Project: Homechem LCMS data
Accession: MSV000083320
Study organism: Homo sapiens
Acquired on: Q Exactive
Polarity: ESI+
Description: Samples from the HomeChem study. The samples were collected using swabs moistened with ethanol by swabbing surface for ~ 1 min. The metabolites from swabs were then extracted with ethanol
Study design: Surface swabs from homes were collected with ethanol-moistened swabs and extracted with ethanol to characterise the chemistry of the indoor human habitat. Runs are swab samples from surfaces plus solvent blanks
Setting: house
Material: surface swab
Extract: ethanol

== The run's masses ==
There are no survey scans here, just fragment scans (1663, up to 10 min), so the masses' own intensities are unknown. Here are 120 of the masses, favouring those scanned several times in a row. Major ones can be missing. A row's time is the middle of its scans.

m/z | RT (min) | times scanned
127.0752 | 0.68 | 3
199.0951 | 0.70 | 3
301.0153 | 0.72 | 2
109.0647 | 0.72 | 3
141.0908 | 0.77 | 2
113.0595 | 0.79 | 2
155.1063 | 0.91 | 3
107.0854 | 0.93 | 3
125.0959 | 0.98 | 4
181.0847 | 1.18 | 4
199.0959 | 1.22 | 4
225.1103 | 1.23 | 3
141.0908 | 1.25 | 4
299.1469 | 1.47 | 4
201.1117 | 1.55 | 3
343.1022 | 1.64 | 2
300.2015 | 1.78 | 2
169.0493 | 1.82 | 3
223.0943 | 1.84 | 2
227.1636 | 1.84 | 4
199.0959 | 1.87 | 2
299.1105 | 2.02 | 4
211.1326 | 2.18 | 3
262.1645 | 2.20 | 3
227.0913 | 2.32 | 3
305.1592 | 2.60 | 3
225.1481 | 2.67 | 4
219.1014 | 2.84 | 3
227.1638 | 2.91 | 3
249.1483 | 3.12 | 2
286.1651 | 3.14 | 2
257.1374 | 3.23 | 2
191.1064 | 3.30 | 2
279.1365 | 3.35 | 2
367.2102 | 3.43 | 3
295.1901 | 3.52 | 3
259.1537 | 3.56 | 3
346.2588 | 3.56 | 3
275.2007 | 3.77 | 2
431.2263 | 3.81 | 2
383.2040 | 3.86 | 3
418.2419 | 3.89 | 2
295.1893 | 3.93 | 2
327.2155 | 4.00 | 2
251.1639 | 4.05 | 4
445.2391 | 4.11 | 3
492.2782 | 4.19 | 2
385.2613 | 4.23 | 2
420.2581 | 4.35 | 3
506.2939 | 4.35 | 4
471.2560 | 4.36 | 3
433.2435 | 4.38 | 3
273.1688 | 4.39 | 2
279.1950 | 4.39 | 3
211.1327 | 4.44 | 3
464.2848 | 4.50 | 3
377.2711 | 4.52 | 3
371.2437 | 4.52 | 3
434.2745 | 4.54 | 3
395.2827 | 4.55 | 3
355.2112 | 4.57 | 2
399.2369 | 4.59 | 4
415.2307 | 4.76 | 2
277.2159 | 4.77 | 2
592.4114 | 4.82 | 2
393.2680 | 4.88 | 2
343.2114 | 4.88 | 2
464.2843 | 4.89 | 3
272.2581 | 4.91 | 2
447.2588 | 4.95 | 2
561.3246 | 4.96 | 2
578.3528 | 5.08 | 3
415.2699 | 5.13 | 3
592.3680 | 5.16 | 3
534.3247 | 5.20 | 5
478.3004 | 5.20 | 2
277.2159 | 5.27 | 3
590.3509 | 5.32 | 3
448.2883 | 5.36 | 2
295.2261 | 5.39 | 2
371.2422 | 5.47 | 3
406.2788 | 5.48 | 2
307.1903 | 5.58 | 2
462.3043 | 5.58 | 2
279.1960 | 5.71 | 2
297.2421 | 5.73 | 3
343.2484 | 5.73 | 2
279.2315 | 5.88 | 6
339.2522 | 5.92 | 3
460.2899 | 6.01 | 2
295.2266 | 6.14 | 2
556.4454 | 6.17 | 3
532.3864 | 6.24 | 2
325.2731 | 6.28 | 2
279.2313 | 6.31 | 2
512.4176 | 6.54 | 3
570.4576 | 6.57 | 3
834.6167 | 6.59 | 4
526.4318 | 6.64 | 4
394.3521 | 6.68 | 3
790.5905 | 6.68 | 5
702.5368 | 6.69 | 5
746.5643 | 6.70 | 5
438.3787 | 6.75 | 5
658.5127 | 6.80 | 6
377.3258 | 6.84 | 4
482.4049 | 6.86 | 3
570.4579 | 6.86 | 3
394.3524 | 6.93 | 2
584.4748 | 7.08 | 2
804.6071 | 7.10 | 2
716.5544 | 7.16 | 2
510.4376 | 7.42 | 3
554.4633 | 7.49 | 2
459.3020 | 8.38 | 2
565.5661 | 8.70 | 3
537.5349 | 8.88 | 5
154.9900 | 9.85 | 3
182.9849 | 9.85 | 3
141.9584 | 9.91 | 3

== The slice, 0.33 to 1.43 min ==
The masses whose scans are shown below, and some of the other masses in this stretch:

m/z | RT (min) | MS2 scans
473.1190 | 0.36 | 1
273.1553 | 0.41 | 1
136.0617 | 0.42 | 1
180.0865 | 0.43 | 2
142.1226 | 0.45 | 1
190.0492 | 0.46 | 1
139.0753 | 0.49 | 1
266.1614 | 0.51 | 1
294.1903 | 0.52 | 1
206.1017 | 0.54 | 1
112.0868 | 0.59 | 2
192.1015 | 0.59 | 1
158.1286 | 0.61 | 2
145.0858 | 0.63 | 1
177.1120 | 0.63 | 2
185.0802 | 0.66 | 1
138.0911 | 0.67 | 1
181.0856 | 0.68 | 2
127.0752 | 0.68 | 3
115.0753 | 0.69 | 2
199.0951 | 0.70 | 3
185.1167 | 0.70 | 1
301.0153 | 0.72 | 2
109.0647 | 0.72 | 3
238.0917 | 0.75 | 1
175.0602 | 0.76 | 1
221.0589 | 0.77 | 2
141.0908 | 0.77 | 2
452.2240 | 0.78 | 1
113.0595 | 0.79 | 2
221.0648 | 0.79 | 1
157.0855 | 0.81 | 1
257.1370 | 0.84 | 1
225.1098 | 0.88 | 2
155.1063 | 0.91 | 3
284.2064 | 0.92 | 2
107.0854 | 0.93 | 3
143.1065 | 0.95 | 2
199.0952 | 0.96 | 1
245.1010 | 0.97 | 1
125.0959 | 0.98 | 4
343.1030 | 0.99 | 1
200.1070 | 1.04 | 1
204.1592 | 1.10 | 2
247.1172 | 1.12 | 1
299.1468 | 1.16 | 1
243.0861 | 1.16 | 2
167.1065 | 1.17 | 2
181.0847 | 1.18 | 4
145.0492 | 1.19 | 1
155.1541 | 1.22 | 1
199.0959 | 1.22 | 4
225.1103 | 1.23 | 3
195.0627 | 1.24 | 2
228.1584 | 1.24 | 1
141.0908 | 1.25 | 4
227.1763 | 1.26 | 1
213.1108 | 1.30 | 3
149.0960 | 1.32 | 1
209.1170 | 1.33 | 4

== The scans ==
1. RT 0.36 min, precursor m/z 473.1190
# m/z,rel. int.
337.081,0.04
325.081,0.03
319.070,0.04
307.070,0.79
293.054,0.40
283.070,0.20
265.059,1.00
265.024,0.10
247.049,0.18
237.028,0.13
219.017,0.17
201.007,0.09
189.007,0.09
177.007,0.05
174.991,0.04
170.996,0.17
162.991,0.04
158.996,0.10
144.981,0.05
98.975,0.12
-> Tentative formulas, best first: C14H27N4O10P2+ 0.45; C13H31O14P2+ 0.11.

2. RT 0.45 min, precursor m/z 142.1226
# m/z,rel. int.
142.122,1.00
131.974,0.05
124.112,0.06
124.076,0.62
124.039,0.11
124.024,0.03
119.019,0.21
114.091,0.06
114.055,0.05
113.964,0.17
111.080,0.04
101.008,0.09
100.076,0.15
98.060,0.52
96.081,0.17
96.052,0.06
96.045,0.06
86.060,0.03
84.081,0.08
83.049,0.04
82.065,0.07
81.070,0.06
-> The ion is C8H16NO+.

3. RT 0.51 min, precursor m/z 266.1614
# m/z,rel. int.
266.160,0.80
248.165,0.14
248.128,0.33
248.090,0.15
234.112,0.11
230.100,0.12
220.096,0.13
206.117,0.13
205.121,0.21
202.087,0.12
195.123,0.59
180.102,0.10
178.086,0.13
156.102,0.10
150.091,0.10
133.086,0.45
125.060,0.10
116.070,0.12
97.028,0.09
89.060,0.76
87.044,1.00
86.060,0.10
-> Low-mass fragments fit 116.070 C5H10NO2+, 89.060 C4H9O2+, 87.044 C4H7O2+, 86.060 C4H8NO+. Possible markers: 89.060 (polyethylene glycol unit).

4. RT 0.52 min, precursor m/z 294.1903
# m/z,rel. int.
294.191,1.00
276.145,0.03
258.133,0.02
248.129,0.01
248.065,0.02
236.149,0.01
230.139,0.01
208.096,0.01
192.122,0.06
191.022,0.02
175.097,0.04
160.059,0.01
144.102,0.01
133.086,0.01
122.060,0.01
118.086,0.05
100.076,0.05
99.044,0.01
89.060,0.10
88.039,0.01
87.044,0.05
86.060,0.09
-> Best ion formula, uncertain: C13H28NO6+.
Ranked candidates for C13H27NO6 [M+H]+: 1,4,7,10,13,16-hexaoxacyclooctadec-2-ylmethanamine, NCC1COCCOCCOCCOCCOCCO1, p=48%; something else, p=52%
Peak assignments: 86.060: C4H8NO+; 87.044: C4H7O2+; 88.039: C3H6NO2+; 89.060: C4H9O2+; 99.044: C5H7O2+; 100.076: C5H10NO+; 118.086: C5H12NO2+; 122.060: C7H8NO+; 133.086: C6H13O3+; 144.102: C7H14NO2+; 160.059: C6H10NO4+; 175.097: C8H15O4+; 192.122: C8H18NO4+; 230.139: C11H20NO4+; 236.149: C10H22NO5+; 294.191: C13H28NO6+ (precursor)

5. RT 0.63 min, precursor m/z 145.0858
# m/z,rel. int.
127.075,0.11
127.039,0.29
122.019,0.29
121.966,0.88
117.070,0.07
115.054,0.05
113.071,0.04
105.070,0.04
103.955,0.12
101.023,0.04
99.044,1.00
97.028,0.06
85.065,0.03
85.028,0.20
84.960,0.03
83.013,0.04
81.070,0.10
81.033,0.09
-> Ion C7H13O3+, likely [M+H]+ of C7H12O3; structure open.

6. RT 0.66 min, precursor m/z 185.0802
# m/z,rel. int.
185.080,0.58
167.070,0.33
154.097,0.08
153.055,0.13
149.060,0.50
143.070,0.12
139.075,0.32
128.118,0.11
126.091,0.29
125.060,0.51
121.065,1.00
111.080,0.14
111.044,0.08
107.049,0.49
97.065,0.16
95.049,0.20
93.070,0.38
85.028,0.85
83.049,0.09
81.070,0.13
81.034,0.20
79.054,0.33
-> The ion is C9H13O4+.
Peak assignments: 79.054: C6H7+; 81.034: C5H5O+; 81.070: C6H9+; 83.049: C5H7O+; 85.028: C4H5O2+; 93.070: C7H9+; 95.049: C6H7O+; 97.065: C6H9O+; 107.049: C7H7O+; 111.044: C6H7O2+; 111.080: C7H11O+; 121.065: C8H9O+; 125.060: C7H9O2+; 139.075: C8H11O2+; 143.070: C7H11O3+; 149.060: C9H9O2+; 153.055: C8H9O3+; 167.070: C9H11O3+; 185.080: C9H13O4+ (precursor)

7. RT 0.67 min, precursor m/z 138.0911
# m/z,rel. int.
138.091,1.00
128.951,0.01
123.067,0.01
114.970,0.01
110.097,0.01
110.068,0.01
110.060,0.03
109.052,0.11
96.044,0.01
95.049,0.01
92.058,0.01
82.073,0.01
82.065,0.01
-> Ion C8H12NO+, likely [M+H]+ of C8H11NO; structure open.
Ranked candidates for C8H11NO [M+H]+: p-phenetidine, CCOc1ccc(N)cc1, p=34%; 4-(ethylamino)phenol, CCNc1ccc(O)cc1, p=7%; 4-ethenyl-2-ethyl-1,2-dihydropyrrol-3-one, C=CC1=CNC(CC)C1=O, p=7%; something else, p=52%
Peak assignments: 82.065: C5H8N+; 95.049: C6H7O+; 96.044: C5H6NO+; 109.052: C6H7NO+•; 110.060: C6H8NO+; 110.097: C7H12N+; 138.091: C8H12NO+ (precursor)

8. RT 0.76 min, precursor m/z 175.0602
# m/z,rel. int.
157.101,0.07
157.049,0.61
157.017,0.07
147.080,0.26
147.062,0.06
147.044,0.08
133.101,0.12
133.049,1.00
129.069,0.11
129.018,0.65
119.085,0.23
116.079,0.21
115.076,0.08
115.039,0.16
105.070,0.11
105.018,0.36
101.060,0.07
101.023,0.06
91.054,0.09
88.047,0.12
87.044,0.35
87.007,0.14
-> The ion is C7H11O5+.
Peak assignments: 87.007: C3H3O3+; 87.044: C4H7O2+; 101.023: C4H5O3+; 101.060: C5H9O2+; 105.018: C3H5O4+; 115.039: C5H7O3+; 129.018: C5H5O4+; 133.049: C5H9O4+; 157.049: C7H9O4+

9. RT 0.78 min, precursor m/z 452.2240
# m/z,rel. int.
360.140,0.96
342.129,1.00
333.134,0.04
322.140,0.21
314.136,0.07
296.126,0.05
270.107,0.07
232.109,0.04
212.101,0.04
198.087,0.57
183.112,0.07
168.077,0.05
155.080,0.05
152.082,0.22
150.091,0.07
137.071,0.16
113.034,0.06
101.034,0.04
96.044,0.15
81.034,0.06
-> Low-mass fragments fit 150.091 C9H12NO+, 113.034 C4H5N2O2+, 81.034 C5H5O+.

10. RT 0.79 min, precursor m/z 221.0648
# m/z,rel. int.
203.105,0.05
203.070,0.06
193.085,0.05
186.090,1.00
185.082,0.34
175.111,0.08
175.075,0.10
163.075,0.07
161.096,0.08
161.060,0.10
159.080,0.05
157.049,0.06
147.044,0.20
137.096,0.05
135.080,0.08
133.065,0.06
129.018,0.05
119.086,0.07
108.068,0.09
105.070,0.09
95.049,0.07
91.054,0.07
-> Low-mass fragments fit 119.086 C9H11+, 105.070 C8H9+, 95.049 C6H7O+, 91.054 C7H7+.

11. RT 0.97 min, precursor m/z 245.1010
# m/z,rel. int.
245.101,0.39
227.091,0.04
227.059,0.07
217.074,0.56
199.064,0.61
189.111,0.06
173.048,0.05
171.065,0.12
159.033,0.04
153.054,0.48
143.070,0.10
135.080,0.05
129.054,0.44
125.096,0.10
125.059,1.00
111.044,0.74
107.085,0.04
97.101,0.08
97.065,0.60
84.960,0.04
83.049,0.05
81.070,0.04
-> Best ion formula, uncertain: C9H18NaO6+.
Ranked candidates for C9H18O6 [M+Na]+: 3-[2-[2-(2-hydroxyethoxy)ethoxy]ethoxy]propanoic acid, O=C(O)CCOCCOCCOCCO (in silico), p=10%; something else, p=90%
Peak assignments: 83.049: C5H7O+; 97.065: C6H9O+; 97.101: C7H13+; 107.085: C8H11+; 111.044: C6H7O2+; 125.059: C7H9O2+; 129.054: C6H9O3+; 143.070: C7H11O3+; 153.054: C8H9O3+; 171.065: C8H11O4+; 245.101: C9H18NaO6+ (precursor)

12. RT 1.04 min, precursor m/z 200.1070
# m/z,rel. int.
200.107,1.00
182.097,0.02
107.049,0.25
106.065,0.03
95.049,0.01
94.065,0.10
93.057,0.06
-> Ion C13H14NO+, likely [M+H]+ of C13H13NO; structure open.
Peak assignments: 93.057: C6H7N+•; 94.065: C6H8N+; 106.065: C7H8N+; 107.049: C7H7O+; 182.097: C13H12N+; 200.107: C13H14NO+ (precursor)

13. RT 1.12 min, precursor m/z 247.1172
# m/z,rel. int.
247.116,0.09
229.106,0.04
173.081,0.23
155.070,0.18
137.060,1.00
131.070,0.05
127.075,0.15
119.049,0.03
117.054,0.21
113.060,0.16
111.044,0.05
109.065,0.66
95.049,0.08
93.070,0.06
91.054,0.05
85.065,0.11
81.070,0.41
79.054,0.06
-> Ion C11H19O6+, likely [M+H]+ of C11H18O6; structure open.
Peak assignments: 79.054: C6H7+; 81.070: C6H9+; 85.065: C5H9O+; 91.054: C7H7+; 93.070: C7H9+; 95.049: C6H7O+; 109.065: C7H9O+; 111.044: C6H7O2+; 113.060: C6H9O2+; 117.054: C5H9O3+; 127.075: C7H11O2+; 131.070: C6H11O3+; 137.060: C8H9O2+; 155.070: C8H11O3+; 173.081: C8H13O4+; 229.106: C11H17O5+; 247.116: C11H19O6+ (precursor)

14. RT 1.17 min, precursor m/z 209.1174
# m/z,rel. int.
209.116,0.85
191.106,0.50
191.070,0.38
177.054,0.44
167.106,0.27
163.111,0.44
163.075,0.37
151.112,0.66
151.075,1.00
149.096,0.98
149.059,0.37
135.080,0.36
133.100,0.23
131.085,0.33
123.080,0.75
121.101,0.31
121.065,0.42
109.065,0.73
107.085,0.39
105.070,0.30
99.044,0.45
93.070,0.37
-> The ion is C12H17O3+. A better scan would help confirm this.
Peak assignments: 93.070: C7H9+; 99.044: C5H7O2+; 105.070: C8H9+; 107.085: C8H11+; 109.065: C7H9O+; 121.065: C8H9O+; 131.085: C10H11+; 133.100: C10H13+; 149.059: C9H9O2+; 149.096: C10H13O+; 151.075: C9H11O2+; 151.112: C10H15O+; 163.075: C10H11O2+; 163.111: C11H15O+; 167.106: C10H15O2+; 191.106: C12H15O2+; 209.116: C12H17O3+ (precursor)

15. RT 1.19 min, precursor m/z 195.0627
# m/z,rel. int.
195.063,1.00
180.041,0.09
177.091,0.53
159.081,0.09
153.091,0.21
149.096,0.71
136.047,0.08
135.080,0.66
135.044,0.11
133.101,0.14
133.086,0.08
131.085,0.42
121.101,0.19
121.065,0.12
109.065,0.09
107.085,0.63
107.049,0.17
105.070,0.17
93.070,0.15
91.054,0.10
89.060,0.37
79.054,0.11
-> Best ion formula, uncertain: C8H12NaO4+.

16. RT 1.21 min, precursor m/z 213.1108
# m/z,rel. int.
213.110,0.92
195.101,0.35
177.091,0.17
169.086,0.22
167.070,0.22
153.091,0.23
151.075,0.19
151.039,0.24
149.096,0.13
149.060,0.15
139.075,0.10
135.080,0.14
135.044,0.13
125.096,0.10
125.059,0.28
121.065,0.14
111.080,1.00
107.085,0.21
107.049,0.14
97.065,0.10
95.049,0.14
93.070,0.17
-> Mass differences fit H2O to 195.101, C2H6O to 167.070, C2H4O2 to 153.091, CH2O2 + H2O to 149.096. Tentative formulas, best first: C11H17O4+ 0.89. If C11H17O4+: assigned ions: 195.101 C11H15O3+, 177.091 C11H13O2+, 169.086 C9H13O3+, 167.070 C9H11O3+, 153.091 C9H13O2+, 151.075 C9H11O2+, 151.039 C8H7O3+, 149.096 C10H13O+, 149.060 C9H9O2+, 139.075 C8H11O2+, 135.044 C8H7O2+, 125.059 C7H9O2+, 121.065 C8H9O+, 111.080 C7H11O+, 107.085 C8H11+, 107.049 C7H7O+, 97.065 C6H9O+, 95.049 C6H7O+, 93.070 C7H9+.

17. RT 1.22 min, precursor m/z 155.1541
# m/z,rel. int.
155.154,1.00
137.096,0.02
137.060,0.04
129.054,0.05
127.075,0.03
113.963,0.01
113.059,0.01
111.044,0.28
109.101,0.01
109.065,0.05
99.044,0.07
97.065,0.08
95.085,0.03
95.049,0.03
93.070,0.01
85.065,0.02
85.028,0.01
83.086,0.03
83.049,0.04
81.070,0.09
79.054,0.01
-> Best ion formula, uncertain: C9H19N2+. This ion alone may not settle the call.

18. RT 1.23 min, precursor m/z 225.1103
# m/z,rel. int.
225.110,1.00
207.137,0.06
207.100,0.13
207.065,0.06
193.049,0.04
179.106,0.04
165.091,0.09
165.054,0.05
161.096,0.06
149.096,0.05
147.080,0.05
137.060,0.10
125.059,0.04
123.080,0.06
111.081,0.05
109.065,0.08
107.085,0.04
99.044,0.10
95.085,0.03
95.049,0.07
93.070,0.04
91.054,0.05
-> Best ion formula, uncertain: C10H18NaO4+. This ion alone may not settle the call.
Peak assignments: 91.054: C7H7+; 93.070: C7H9+; 95.049: C6H7O+; 95.085: C7H11+; 99.044: C5H7O2+; 107.085: C8H11+; 109.065: C7H9O+; 111.081: C7H11O+; 125.059: C7H9O2+; 137.060: C8H9O2+; 147.080: C10H11O+; 149.096: C10H13O+; 165.091: C10H13O2+; 207.100: C10H16NaO3+; 225.110: C10H18NaO4+ (precursor)

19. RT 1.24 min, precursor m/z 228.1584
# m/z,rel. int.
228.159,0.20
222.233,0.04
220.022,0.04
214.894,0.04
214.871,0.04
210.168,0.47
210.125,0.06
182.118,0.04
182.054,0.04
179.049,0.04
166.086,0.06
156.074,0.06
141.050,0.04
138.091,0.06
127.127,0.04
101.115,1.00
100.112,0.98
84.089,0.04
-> Best ion formula, uncertain: C12H22NO3+. A better scan would help confirm this.

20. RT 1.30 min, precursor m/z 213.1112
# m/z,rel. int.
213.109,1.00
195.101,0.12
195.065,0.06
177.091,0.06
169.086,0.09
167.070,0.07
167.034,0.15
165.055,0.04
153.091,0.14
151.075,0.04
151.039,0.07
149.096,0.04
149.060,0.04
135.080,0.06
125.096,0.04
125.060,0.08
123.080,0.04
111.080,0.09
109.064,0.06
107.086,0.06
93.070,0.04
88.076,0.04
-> Mass differences fit H2O to 195.101, 2 H2O to 177.091, C2H6O to 167.070, C2H4O2 to 153.091. Low-mass fragments fit 149.096 C10H13O+, 125.060 C7H9O2+, 107.086 C8H11+, 93.070 C7H9+, 88.076 C4H10NO+.

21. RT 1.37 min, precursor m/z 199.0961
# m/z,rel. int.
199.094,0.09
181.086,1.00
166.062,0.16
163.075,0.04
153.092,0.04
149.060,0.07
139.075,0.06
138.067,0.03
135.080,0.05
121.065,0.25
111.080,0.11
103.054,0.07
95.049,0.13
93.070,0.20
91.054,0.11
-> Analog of Methylxanthoxylin (COc1cc(OC)c(C(C)=O)c(O)c1C); mass difference -12.0000, -C. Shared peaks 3, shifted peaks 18. That gives C10H14O4 ([M+H]+). The link is tentative.
Peak assignments: 91.054: C7H7+; 93.070: C7H9+; 95.049: C6H7O+; 103.054: C8H7+; 121.065: C8H9O+; 139.075: C8H11O2+; 149.060: C9H9O2+; 153.092: C9H13O2+; 163.075: C10H11O2+; 166.062: C9H10O3+•; 181.086: C10H13O3+

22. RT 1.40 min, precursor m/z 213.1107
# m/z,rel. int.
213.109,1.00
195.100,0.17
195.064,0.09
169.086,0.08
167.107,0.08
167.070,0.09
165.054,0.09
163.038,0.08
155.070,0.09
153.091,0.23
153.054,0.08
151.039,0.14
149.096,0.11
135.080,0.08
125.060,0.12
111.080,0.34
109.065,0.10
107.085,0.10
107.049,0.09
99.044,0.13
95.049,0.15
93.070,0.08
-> Mass differences fit H2O to 195.100, C2H6O to 167.070, C2H4O2 to 153.091, CH2O2 + H2O to 149.096. Low-mass fragments fit 149.096 C10H13O+, 125.060 C7H9O2+, 109.065 C7H9O+, 107.085 C8H11+, 95.049 C6H7O+, 93.070 C7H9+.

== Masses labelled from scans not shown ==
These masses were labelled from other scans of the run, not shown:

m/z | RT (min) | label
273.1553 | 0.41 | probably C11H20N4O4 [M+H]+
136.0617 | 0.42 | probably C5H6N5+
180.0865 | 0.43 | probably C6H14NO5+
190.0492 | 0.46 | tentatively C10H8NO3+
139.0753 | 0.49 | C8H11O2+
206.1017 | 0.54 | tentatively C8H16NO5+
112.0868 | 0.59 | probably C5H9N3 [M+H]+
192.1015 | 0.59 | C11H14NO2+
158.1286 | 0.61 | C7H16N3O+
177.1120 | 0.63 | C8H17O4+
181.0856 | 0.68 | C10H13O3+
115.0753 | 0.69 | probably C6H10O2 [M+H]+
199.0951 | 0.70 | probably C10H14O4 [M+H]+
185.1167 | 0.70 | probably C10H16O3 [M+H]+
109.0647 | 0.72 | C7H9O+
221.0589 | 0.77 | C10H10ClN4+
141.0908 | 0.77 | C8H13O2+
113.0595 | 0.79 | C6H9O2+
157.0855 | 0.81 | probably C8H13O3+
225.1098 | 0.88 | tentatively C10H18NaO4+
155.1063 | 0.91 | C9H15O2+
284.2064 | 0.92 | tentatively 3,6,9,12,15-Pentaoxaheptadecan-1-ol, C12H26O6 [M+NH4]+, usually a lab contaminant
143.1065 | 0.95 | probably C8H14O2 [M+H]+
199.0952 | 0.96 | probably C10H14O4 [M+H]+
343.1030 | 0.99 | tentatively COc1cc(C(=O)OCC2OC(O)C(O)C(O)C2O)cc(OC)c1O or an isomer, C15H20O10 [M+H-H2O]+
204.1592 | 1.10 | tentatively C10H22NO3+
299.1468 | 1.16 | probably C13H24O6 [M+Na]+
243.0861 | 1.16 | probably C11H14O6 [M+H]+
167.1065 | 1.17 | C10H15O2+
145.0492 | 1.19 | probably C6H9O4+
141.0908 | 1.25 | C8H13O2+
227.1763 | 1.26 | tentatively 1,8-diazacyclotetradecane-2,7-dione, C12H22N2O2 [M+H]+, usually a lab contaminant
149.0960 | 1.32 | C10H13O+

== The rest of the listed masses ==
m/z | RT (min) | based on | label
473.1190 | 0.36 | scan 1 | unknown
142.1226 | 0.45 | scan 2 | probably C8H16NO+
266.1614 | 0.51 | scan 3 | unknown
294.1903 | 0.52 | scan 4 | tentatively C13H28NO6+
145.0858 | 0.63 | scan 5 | probably C7H12O3 [M+H]+
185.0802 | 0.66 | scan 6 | C9H13O4+
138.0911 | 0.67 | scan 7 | probably C8H11NO [M+H]+
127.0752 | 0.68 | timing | probably [M+H-H2O]+ of the molecule that gives 145.0858 (C7H12O3)
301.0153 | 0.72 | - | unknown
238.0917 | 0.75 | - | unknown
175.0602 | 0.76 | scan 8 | C7H11O5+
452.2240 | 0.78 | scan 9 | unknown
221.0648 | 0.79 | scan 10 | unknown
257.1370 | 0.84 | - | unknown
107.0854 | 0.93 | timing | probably [M+H-2H2O]+ of the molecule that gives 143.1065 (C8H14O2)
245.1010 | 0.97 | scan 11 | tentatively C9H18NaO6+
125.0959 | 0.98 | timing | probably [M+H-H2O]+ of the molecule that gives 143.1065 (C8H14O2)
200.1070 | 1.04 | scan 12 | probably C13H13NO [M+H]+
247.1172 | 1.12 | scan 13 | probably C11H18O6 [M+H]+
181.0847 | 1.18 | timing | probably [M+H-H2O]+ of the molecule that gives 199.0959 (C10H14O4)
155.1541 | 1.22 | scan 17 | tentatively C9H19N2+
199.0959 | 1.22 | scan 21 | probably C10H14O4 [M+H]+
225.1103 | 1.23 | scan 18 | tentatively C10H18NaO4+
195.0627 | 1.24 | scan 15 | tentatively C8H12NaO4+
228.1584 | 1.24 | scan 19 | tentatively C12H22NO3+
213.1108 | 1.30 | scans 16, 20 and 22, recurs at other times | unknown (perhaps background, or a peak's tail)
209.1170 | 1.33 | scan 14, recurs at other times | probably C12H17O3+ (perhaps background, or a peak's tail)

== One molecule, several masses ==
- At 0.63 min, 2 masses probably come from one molecule, C7H12O3: 145.0858 [M+H]+ and 127.0752 [M+H-H2O]+.
- At 0.95 min, 3 masses probably come from one molecule, C8H14O2: 143.1065 [M+H]+, 125.0959 [M+H-H2O]+ and 107.0854 [M+H-2H2O]+.
- At 1.22 min, 2 masses probably come from one molecule, C10H14O4: 199.0959 [M+H]+ and 181.0847 [M+H-H2O]+.